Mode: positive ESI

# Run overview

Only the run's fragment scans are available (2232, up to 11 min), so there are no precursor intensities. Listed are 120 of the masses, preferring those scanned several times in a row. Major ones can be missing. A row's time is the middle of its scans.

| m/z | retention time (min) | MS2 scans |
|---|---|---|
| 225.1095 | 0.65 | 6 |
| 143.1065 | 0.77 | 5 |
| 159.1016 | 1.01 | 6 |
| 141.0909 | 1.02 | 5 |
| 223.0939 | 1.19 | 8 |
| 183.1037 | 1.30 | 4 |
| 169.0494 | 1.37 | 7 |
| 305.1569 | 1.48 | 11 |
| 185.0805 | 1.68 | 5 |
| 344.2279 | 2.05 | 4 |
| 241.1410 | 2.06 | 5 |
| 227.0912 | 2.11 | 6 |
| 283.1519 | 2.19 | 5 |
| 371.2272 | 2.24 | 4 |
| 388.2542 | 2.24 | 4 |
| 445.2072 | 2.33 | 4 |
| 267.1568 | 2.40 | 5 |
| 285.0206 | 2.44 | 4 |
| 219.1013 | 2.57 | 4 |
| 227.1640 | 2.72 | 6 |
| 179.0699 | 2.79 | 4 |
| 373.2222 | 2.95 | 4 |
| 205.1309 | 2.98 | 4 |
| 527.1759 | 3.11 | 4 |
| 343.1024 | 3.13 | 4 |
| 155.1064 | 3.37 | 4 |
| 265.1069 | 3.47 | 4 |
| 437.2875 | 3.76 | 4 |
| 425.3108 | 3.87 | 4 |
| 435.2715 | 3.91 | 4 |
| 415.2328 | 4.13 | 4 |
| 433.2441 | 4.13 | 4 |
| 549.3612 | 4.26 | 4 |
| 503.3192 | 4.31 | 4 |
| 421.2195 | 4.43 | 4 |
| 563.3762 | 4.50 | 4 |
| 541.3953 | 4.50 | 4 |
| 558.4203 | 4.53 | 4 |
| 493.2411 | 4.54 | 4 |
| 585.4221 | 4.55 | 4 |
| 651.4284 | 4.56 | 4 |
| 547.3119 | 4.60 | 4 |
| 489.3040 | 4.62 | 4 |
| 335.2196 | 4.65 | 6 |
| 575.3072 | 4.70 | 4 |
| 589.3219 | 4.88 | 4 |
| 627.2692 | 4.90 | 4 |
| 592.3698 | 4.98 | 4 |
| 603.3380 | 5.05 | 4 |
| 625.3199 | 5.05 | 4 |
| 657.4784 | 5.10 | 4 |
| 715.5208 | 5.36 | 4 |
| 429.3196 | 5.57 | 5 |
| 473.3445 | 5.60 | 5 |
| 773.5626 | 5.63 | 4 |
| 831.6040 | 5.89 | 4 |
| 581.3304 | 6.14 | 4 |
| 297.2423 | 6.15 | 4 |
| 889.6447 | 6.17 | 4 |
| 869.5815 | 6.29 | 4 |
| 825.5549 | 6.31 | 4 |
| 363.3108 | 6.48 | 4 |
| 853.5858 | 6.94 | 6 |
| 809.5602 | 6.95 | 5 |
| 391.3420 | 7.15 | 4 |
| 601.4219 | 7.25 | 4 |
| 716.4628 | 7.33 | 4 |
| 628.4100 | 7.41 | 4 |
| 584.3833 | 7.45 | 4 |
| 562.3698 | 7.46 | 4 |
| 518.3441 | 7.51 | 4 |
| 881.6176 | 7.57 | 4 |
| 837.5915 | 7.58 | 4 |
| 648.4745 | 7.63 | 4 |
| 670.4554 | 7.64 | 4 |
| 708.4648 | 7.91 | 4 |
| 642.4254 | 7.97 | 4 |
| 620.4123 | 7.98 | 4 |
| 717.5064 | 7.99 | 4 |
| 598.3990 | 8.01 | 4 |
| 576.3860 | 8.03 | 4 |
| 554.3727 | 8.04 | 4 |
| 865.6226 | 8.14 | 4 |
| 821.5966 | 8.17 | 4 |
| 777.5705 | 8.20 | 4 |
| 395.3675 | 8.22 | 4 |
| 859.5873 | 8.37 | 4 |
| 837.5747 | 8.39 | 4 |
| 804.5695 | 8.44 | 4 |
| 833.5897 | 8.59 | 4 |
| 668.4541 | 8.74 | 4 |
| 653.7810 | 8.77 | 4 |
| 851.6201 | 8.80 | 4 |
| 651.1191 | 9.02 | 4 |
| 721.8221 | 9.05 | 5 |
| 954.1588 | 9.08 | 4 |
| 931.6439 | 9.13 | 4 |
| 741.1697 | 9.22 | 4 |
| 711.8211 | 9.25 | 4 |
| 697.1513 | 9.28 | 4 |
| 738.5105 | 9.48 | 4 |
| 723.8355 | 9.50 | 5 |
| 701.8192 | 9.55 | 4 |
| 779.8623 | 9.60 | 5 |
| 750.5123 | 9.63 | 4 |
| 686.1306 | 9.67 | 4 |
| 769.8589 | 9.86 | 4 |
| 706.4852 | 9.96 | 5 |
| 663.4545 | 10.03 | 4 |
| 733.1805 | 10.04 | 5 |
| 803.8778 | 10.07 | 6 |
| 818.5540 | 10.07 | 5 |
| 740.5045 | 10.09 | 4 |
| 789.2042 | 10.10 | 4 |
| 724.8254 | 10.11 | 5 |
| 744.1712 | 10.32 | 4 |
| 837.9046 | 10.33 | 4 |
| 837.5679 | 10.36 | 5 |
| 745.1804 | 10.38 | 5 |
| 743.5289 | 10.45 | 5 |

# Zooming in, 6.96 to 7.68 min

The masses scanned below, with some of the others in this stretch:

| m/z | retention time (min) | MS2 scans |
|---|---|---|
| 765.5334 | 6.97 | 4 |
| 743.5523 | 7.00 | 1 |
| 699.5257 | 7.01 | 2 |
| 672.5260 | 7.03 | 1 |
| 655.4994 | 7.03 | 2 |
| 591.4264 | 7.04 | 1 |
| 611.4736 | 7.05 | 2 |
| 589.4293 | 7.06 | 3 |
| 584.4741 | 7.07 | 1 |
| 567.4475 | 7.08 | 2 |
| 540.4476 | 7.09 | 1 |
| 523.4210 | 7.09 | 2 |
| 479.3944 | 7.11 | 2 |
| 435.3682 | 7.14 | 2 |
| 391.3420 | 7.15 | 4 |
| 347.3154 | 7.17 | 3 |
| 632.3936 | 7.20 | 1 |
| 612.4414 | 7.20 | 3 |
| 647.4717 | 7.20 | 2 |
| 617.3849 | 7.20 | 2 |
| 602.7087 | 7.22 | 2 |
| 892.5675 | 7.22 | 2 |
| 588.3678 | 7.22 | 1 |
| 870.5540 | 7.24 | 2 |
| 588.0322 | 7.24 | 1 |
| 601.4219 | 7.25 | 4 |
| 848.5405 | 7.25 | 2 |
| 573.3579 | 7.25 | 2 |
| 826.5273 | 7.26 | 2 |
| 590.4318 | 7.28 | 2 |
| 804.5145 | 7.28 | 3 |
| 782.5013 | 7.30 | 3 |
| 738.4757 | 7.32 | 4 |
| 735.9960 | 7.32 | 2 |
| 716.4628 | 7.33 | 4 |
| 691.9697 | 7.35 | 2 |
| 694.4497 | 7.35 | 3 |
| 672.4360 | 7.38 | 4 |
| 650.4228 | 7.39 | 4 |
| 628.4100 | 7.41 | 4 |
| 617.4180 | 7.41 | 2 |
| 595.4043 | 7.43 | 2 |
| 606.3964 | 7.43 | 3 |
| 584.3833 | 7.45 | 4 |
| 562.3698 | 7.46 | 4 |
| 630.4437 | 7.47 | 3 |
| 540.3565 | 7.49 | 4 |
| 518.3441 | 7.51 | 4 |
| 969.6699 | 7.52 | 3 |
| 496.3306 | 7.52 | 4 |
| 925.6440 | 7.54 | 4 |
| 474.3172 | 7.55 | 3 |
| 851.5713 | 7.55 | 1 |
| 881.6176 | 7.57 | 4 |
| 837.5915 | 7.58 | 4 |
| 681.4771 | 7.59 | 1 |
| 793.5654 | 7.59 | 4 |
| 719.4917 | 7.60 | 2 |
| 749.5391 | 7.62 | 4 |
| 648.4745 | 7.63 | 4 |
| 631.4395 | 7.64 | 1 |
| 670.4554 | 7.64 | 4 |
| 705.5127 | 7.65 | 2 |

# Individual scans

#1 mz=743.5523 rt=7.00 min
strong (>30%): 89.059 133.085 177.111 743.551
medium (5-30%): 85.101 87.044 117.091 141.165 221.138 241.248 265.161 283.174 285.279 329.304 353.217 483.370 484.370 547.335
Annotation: Ion C38H79O13+, likely [M+H]+ of C38H78O13; structure open.
Ranked candidates for C38H78O13 [M+H]+:
  CCCCCCCCCCCCCCOCCOCCOCCOCCOCCOCCOCCOCCOCCOCCOCCOCCO: 0.46
  not listed: 0.54
Assigned peaks:
  85.101 = C6H13+
  87.044 = C4H7O2+
  89.059 = C4H9O2+
  117.091 = C6H13O2+
  133.085 = C6H13O3+
  177.111 = C8H17O4+
  221.138 = C10H21O5+
  283.174 = C12H27O7+
  285.279 = C18H37O2+
  329.304 = C20H41O3+
  353.217 = C16H33O8+
  743.551 = precursor

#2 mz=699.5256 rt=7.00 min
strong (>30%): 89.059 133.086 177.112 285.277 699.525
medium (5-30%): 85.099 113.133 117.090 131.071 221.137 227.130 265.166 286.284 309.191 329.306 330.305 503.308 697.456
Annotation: Ion C36H75O12+, likely [M+H]+ of C36H74O12; structure open. A better scan would help confirm this.
Ranked candidates for C36H74O12 [M+H]+:
  CCCCCCCCCCCCCCOCCOCCOCCOCCOCCOCCOCCOCCOCCOCCOCCO: 0.10
  CCCCCCCCCCCCOCCCCOCCOCCOCCOCCOCCOCCOCCOCCOCCOCCO: 0.03
  not listed: 0.87
Assigned peaks:
  89.059 = C4H9O2+
  113.133 = C8H17+
  117.090 = C6H13O2+
  131.071 = C6H11O3+
  133.086 = C6H13O3+
  177.112 = C8H17O4+
  285.277 = C18H37O2+
  309.191 = C14H29O7+
  699.525 = precursor

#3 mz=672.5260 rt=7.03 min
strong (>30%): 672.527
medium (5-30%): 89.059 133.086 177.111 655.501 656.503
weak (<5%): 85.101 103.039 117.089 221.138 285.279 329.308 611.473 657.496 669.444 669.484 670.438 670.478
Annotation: Ion C34H74NO11+, likely [M+NH4]+ of C34H70O11; structure open.
Ranked candidates for C34H70O11 [M+NH4]+:
  CCCCCCCCCCCCCCOCCOCCOCCOCCOCCOCCOCCOCCOCCOCCO: 0.49
  not listed: 0.51
Assigned peaks:
  85.101 = C6H13+
  89.059 = C4H9O2+
  103.039 = C4H7O3+
  133.086 = C6H13O3+
  221.138 = C10H21O5+
  285.279 = C18H37O2+
  329.308 = C23H39N+•
  611.473 = C32H67O10+ loss of C2H7NO
  672.527 = precursor

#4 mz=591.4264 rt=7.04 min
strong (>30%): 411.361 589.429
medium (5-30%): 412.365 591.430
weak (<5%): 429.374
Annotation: Ion C35H59O7+, likely [M+H]+ of C35H58O7; structure open. Much of the strong signal is not assigned to this ion.

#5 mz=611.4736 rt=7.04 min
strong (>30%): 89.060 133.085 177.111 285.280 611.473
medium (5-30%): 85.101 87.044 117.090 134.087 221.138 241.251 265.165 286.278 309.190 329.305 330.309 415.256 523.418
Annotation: Likely CCCCCCCCCCCCCCOCCOCCOCCOCCOCCOCCOCCOCCOCCO or a close isomer (C32H66O10, [M+H]+).
Assigned peaks:
  85.101 = C6H13+
  87.044 = C4H7O2+
  89.060 = C4H9O2+
  133.085 = C6H13O3+
  177.111 = C8H17O4+
  221.138 = C10H21O5+
  241.251 = C16H33O+
  265.165 = C12H25O6+
  309.190 = C14H29O7+
  329.305 = C20H41O3+
  523.418 = C28H59O8+ loss of C4H8O2
  611.473 = precursor

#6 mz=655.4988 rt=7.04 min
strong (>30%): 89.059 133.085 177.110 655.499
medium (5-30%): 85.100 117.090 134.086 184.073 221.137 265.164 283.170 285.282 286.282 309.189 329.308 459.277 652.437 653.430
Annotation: Comes out with scan 3, and together they fit one molecule, C34H70O11, as [M+NH4]+ there and [M+H]+ here. So this ion is probably C34H71O11+.
Ranked candidates for C34H70O11 [M+H]+:
  CCCCCCCCCCCCCCOCCOCCOCCOCCOCCOCCOCCOCCOCCOCCO: 0.27
  not listed: 0.73
Assigned peaks:
  89.059 = C4H9O2+
  117.090 = C6H13O2+
  133.085 = C6H13O3+
  221.137 = C10H21O5+
  265.164 = C12H25O6+
  309.189 = C14H29O7+
  459.277 = C20H43O11+
  655.499 = precursor

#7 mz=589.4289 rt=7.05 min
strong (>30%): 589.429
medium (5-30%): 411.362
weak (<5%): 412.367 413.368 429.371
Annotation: Ion formula probably C30H62NaO9+. Another ion of the same compound would help confirm this.

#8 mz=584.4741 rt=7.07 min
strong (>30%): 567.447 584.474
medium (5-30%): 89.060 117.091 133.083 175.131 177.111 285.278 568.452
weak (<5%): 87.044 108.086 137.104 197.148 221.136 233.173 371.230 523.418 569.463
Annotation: [M+NH4]+ of C30H62O9; a weak lead is CCCCCCCCCCCCCCOCCOCCOCCOCCOCCOCCOCCOCCO or something close to it. A better scan would help confirm this.
Assigned peaks:
  87.044 = C4H7O2+
  89.060 = C4H9O2+
  117.091 = C6H13O2+
  177.111 = C8H17O4+
  285.278 = C18H37O2+
  523.418 = C28H59O8+ loss of C2H7NO
  567.447 = C30H63O9+ loss of NH3
  584.474 = precursor

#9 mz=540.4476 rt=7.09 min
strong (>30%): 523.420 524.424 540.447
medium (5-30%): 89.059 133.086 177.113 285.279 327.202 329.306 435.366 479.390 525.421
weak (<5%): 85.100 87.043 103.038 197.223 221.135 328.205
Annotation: Ion formula probably C28H62NO8+. A better scan would help confirm this.
Ranked candidates for C28H58O8 [M+NH4]+:
  CCCCCCCCCCCCCCOCCOCCOCCOCCOCCOCCOCCO: 0.24
  not listed: 0.76
Assigned peaks:
  85.100 = C6H13+
  87.043 = C4H7O2+
  285.279 = C18H37O2+
  327.202 = C14H31O8+
  435.366 = C24H51O6+
  523.420 = C28H59O8+ loss of NH3
  540.447 = precursor

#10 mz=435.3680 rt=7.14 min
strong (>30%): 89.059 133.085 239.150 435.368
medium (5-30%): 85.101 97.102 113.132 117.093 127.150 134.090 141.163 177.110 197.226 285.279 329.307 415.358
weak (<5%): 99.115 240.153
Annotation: Ion C24H51O6+, likely [M+H]+ of C24H50O6; structure open. A better scan would help confirm this.
Ranked candidates for C24H50O6 [M+H]+:
  CCCCCCCCCCCCCCOCCOCCOCCOCCOCCO: 0.31
  CCCCCCCCOCCOCCOCCOCCOCCOCCCCCC: 0.14
  not listed: 0.55
Assigned peaks:
  85.101 = C6H13+
  113.132 = C8H17+
  141.163 = C10H21+
  197.226 = C14H29+
  285.279 = C18H37O2+
  435.368 = precursor

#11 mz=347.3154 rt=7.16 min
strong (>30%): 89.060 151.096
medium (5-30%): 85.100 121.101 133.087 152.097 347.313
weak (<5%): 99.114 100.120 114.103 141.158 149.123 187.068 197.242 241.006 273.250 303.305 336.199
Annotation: Ion C20H43O4+, likely [M+H]+ of C20H42O4; structure open. A better scan would help confirm this.
Ranked candidates for C20H42O4 [M+H]+:
  2-[2-(2-tetradecoxyethoxy)ethoxy]ethanol, CCCCCCCCCCCCCCOCCOCCOCCO: 0.34
  2-[2-(2-tetradecan-5-yloxyethoxy)ethoxy]ethanol, CCCCCCCCCC(CCCC)OCCOCCOCCO: 0.03
  not listed: 0.63
Assigned peaks:
  85.100 = C6H13+
  121.101 = C9H13+
  151.096 = C6H15O4+
  347.313 = precursor

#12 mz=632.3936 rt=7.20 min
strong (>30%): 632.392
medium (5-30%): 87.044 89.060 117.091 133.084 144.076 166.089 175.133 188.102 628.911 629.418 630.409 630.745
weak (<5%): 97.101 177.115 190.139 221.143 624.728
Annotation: Small ions: 144.076 C5H10N3O2+, 117.091 C6H13O2+, 97.101 C7H13+, 89.060 C4H9O2+, 87.044 C4H7O2+. Possible markers: 89.060 (polyethylene glycol unit).

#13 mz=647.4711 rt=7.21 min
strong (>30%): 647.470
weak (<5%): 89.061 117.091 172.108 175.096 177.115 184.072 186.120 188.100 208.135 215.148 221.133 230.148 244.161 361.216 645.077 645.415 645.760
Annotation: Small ions: 117.091 C6H13O2+.

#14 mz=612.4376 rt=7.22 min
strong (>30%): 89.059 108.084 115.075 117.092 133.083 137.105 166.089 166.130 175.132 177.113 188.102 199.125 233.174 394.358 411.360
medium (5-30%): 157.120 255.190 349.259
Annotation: Small ions: 89.059 C4H9O2+. Possible markers: 89.059 (polyethylene glycol unit).

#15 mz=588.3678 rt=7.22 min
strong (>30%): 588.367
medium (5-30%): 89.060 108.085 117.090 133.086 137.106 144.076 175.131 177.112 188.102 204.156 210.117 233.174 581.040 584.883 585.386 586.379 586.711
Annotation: Small ions: 144.076 C5H10N3O2+, 133.086 C6H13O3+, 89.060 C4H9O2+. Possible markers: 133.086 (polyethylene glycol unit), 89.060 (polyethylene glycol unit).

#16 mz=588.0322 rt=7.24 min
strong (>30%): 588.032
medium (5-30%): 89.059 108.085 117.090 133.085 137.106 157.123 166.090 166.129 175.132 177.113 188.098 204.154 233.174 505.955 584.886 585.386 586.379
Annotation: Small ions: 157.123 C9H17O2+, 137.106 C8H13N2+, 89.059 C4H9O2+. Possible markers: 89.059 (polyethylene glycol unit).

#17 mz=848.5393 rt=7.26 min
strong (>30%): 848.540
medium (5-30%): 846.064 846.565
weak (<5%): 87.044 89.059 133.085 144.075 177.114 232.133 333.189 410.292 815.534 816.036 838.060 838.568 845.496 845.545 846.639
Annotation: Small ions: 89.059 C4H9O2+, 87.044 C4H7O2+.

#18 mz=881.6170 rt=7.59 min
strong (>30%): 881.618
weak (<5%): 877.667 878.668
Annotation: Ion formula probably C44H90NaO15+. Another ion of the same compound would help confirm this.

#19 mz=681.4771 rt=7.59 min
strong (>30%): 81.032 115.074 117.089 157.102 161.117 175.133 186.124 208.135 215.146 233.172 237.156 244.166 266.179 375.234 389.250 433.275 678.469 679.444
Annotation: Small ions: 161.117 C8H17O3+.

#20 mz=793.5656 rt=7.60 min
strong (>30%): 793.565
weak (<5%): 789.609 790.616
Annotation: Ion formula probably C40H82NaO13+. Another ion of the same compound would help confirm this.

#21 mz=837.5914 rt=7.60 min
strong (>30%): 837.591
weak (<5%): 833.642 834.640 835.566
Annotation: Ion formula probably C42H86NaO14+. Another ion of the same compound would help confirm this.

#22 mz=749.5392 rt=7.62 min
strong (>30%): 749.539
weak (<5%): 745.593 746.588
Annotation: Ion formula probably C38H78NaO12+. Another ion of the same compound would help confirm this.

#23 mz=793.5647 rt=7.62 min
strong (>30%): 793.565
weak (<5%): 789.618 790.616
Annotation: Ion formula probably C40H82NaO13+. Another ion of the same compound would help confirm this.

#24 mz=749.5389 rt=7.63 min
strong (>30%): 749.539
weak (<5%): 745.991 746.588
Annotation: Ion formula probably C38H78NaO12+. Another ion of the same compound would help confirm this.

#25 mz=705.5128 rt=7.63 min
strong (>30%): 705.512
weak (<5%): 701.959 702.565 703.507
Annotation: Ion formula probably C36H74NaO11+. Another ion of the same compound would help confirm this.

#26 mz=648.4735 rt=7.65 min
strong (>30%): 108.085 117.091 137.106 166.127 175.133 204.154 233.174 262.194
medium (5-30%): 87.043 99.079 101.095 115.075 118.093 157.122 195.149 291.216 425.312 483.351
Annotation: Small ions: 157.122 C9H17O2+, 117.091 C6H13O2+, 87.043 C4H7O2+.

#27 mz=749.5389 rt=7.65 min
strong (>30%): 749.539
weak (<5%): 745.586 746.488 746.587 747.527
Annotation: Ion formula probably C38H78NaO12+. Another ion of the same compound would help confirm this.

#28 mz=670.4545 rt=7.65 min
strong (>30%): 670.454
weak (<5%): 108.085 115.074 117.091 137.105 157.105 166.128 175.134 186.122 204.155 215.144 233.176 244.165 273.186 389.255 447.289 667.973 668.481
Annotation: Small ions: 117.091 C6H13O2+.

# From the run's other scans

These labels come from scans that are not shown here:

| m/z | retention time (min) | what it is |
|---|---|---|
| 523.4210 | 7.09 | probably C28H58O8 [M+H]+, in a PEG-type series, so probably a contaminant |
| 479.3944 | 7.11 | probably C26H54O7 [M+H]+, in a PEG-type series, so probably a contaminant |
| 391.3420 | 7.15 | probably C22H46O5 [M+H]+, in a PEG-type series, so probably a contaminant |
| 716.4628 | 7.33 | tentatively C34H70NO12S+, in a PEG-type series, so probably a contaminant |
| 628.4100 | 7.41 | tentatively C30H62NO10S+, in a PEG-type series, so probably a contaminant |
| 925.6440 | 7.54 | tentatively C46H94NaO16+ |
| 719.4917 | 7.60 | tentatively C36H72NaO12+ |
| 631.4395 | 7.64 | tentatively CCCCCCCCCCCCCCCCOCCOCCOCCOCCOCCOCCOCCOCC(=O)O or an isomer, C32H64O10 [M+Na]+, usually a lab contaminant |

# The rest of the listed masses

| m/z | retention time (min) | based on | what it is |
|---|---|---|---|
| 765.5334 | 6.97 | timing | probably [M+Na]+ of the molecule that gives 743.5523 (C38H78O13), in a PEG-type series, so probably a contaminant |
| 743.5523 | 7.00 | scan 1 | probably C38H78O13 [M+H]+, in a PEG-type series, so probably a contaminant |
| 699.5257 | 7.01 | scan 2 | probably C36H74O12 [M+H]+, in a PEG-type series, so probably a contaminant |
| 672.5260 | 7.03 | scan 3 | probably C34H70O11 [M+NH4]+ |
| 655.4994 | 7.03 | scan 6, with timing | probably [M+H]+ of the molecule that gives 672.5260 (C34H70O11) |
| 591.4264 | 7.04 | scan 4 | probably C35H58O7 [M+H]+ (the spectrum may be mixed) |
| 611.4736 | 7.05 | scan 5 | likely CCCCCCCCCCCCCCOCCOCCOCCOCCOCCOCCOCCOCCOCCO or an isomer, C32H66O10 [M+H]+, usually a lab contaminant |
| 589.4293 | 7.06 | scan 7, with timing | probably [M+Na]+ of the molecule that gives 584.4741 (tentatively CCCCCCCCCCCCCCOCCOCCOCCOCCOCCOCCOCCOCCO or an isomer), usually a lab contaminant |
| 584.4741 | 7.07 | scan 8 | tentatively CCCCCCCCCCCCCCOCCOCCOCCOCCOCCOCCOCCOCCO or an isomer, C30H62O9 [M+NH4]+, usually a lab contaminant |
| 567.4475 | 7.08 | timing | probably [M+H]+ of the molecule that gives 584.4741 (tentatively CCCCCCCCCCCCCCOCCOCCOCCOCCOCCOCCOCCOCCO or an isomer), usually a lab contaminant |
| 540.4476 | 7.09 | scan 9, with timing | probably [M+NH4]+ of the molecule that gives 523.4210 (C28H58O8), in a PEG-type series, so probably a contaminant |
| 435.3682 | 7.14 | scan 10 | probably C24H50O6 [M+H]+, in a PEG-type series, so probably a contaminant |
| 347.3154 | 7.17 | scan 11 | probably C20H42O4 [M+H]+, in a PEG-type series, so probably a contaminant |
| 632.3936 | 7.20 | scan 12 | unknown |
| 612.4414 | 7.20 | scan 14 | unknown |
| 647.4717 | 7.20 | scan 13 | unknown |
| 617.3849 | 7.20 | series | likely a PEG-type polymer or detergent, in a series with steps of C2H4O |
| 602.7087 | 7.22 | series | likely a PEG-type polymer or detergent, in a series with steps of C2H4O |
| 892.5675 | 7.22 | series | likely a PEG-type polymer or detergent, in a series with steps of C2H4O |
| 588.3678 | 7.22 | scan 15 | unknown |
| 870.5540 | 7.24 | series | likely a PEG-type polymer or detergent, in a series with steps of C2H4O |
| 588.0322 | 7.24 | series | likely a PEG-type polymer or detergent, in a series with steps of C2H4O |
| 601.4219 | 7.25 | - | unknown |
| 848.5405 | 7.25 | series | likely a PEG-type polymer or detergent, in a series with steps of C2H4O |
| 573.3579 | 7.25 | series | likely a PEG-type polymer or detergent, in a series with steps of C2H4O |
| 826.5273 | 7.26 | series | likely a PEG-type polymer or detergent, in a series with steps of C2H4O |
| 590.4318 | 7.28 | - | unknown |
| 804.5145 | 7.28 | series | likely a PEG-type polymer or detergent, in a series with steps of C2H4O |
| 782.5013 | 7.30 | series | likely a PEG-type polymer or detergent, in a series with steps of C2H4O |
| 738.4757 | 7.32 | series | likely a PEG-type polymer or detergent, in a series with steps of C2H4O |
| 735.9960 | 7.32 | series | likely a PEG-type polymer or detergent, in a series with steps of C2H4O |
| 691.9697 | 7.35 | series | likely a PEG-type polymer or detergent, in a series with steps of C2H4O |
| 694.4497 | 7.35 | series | likely a PEG-type polymer or detergent, in a series with steps of C2H4O |
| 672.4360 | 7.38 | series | likely a PEG-type polymer or detergent, in a series with steps of C2H4O |
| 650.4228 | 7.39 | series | likely a PEG-type polymer or detergent, in a series with steps of C2H4O |
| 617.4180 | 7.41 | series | likely a PEG-type polymer or detergent, in a series with steps of C2H4O |
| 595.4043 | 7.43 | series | likely a PEG-type polymer or detergent, in a series with steps of C2H4O |
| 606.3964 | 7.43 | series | likely a PEG-type polymer or detergent, in a series with steps of C2H4O |
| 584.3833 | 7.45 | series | likely a PEG-type polymer or detergent, in a series with steps of C2H4O |
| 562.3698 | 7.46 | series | likely a PEG-type polymer or detergent, in a series with steps of C2H4O |
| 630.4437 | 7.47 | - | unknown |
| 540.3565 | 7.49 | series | likely a PEG-type polymer or detergent, in a series with steps of C2H4O |
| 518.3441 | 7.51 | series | likely a PEG-type polymer or detergent, in a series with steps of C2H4O |
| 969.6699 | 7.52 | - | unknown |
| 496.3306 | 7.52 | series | likely a PEG-type polymer or detergent, in a series with steps of C2H4O |
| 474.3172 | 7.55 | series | likely a PEG-type polymer or detergent, in a series with steps of C2H4O |
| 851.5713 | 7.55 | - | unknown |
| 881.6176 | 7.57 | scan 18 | tentatively C44H90NaO15+ |
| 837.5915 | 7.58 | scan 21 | tentatively C42H86NaO14+ |
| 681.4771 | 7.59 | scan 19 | unknown |
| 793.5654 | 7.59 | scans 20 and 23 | tentatively C40H82NaO13+ |
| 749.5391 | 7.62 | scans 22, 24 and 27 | tentatively C38H78NaO12+ |
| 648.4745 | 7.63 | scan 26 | unknown |
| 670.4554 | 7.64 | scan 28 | unknown |
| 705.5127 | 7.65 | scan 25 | tentatively C36H74NaO11+ |

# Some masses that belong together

- At 7.00 min, 2 masses probably come from one molecule, C38H78O13, in a PEG-type series, so probably a contaminant: 743.5523 [M+H]+ and 765.5334 [M+Na]+.
- At 7.03 min, 2 masses probably come from one molecule, C34H70O11: 672.5260 [M+NH4]+ and 655.4994 [M+H]+.
- At 7.07 min, 3 masses probably come from one molecule, tentatively CCCCCCCCCCCCCCOCCOCCOCCOCCOCCOCCOCCOCCO or an isomer (C30H62O9), usually a lab contaminant: 584.4741 [M+NH4]+, 567.4475 [M+H]+ and 589.4293 [M+Na]+.
- At 7.09 min, 2 masses probably come from one molecule, C28H58O8, in a PEG-type series, so probably a contaminant: 523.4210 [M+H]+ and 540.4476 [M+NH4]+.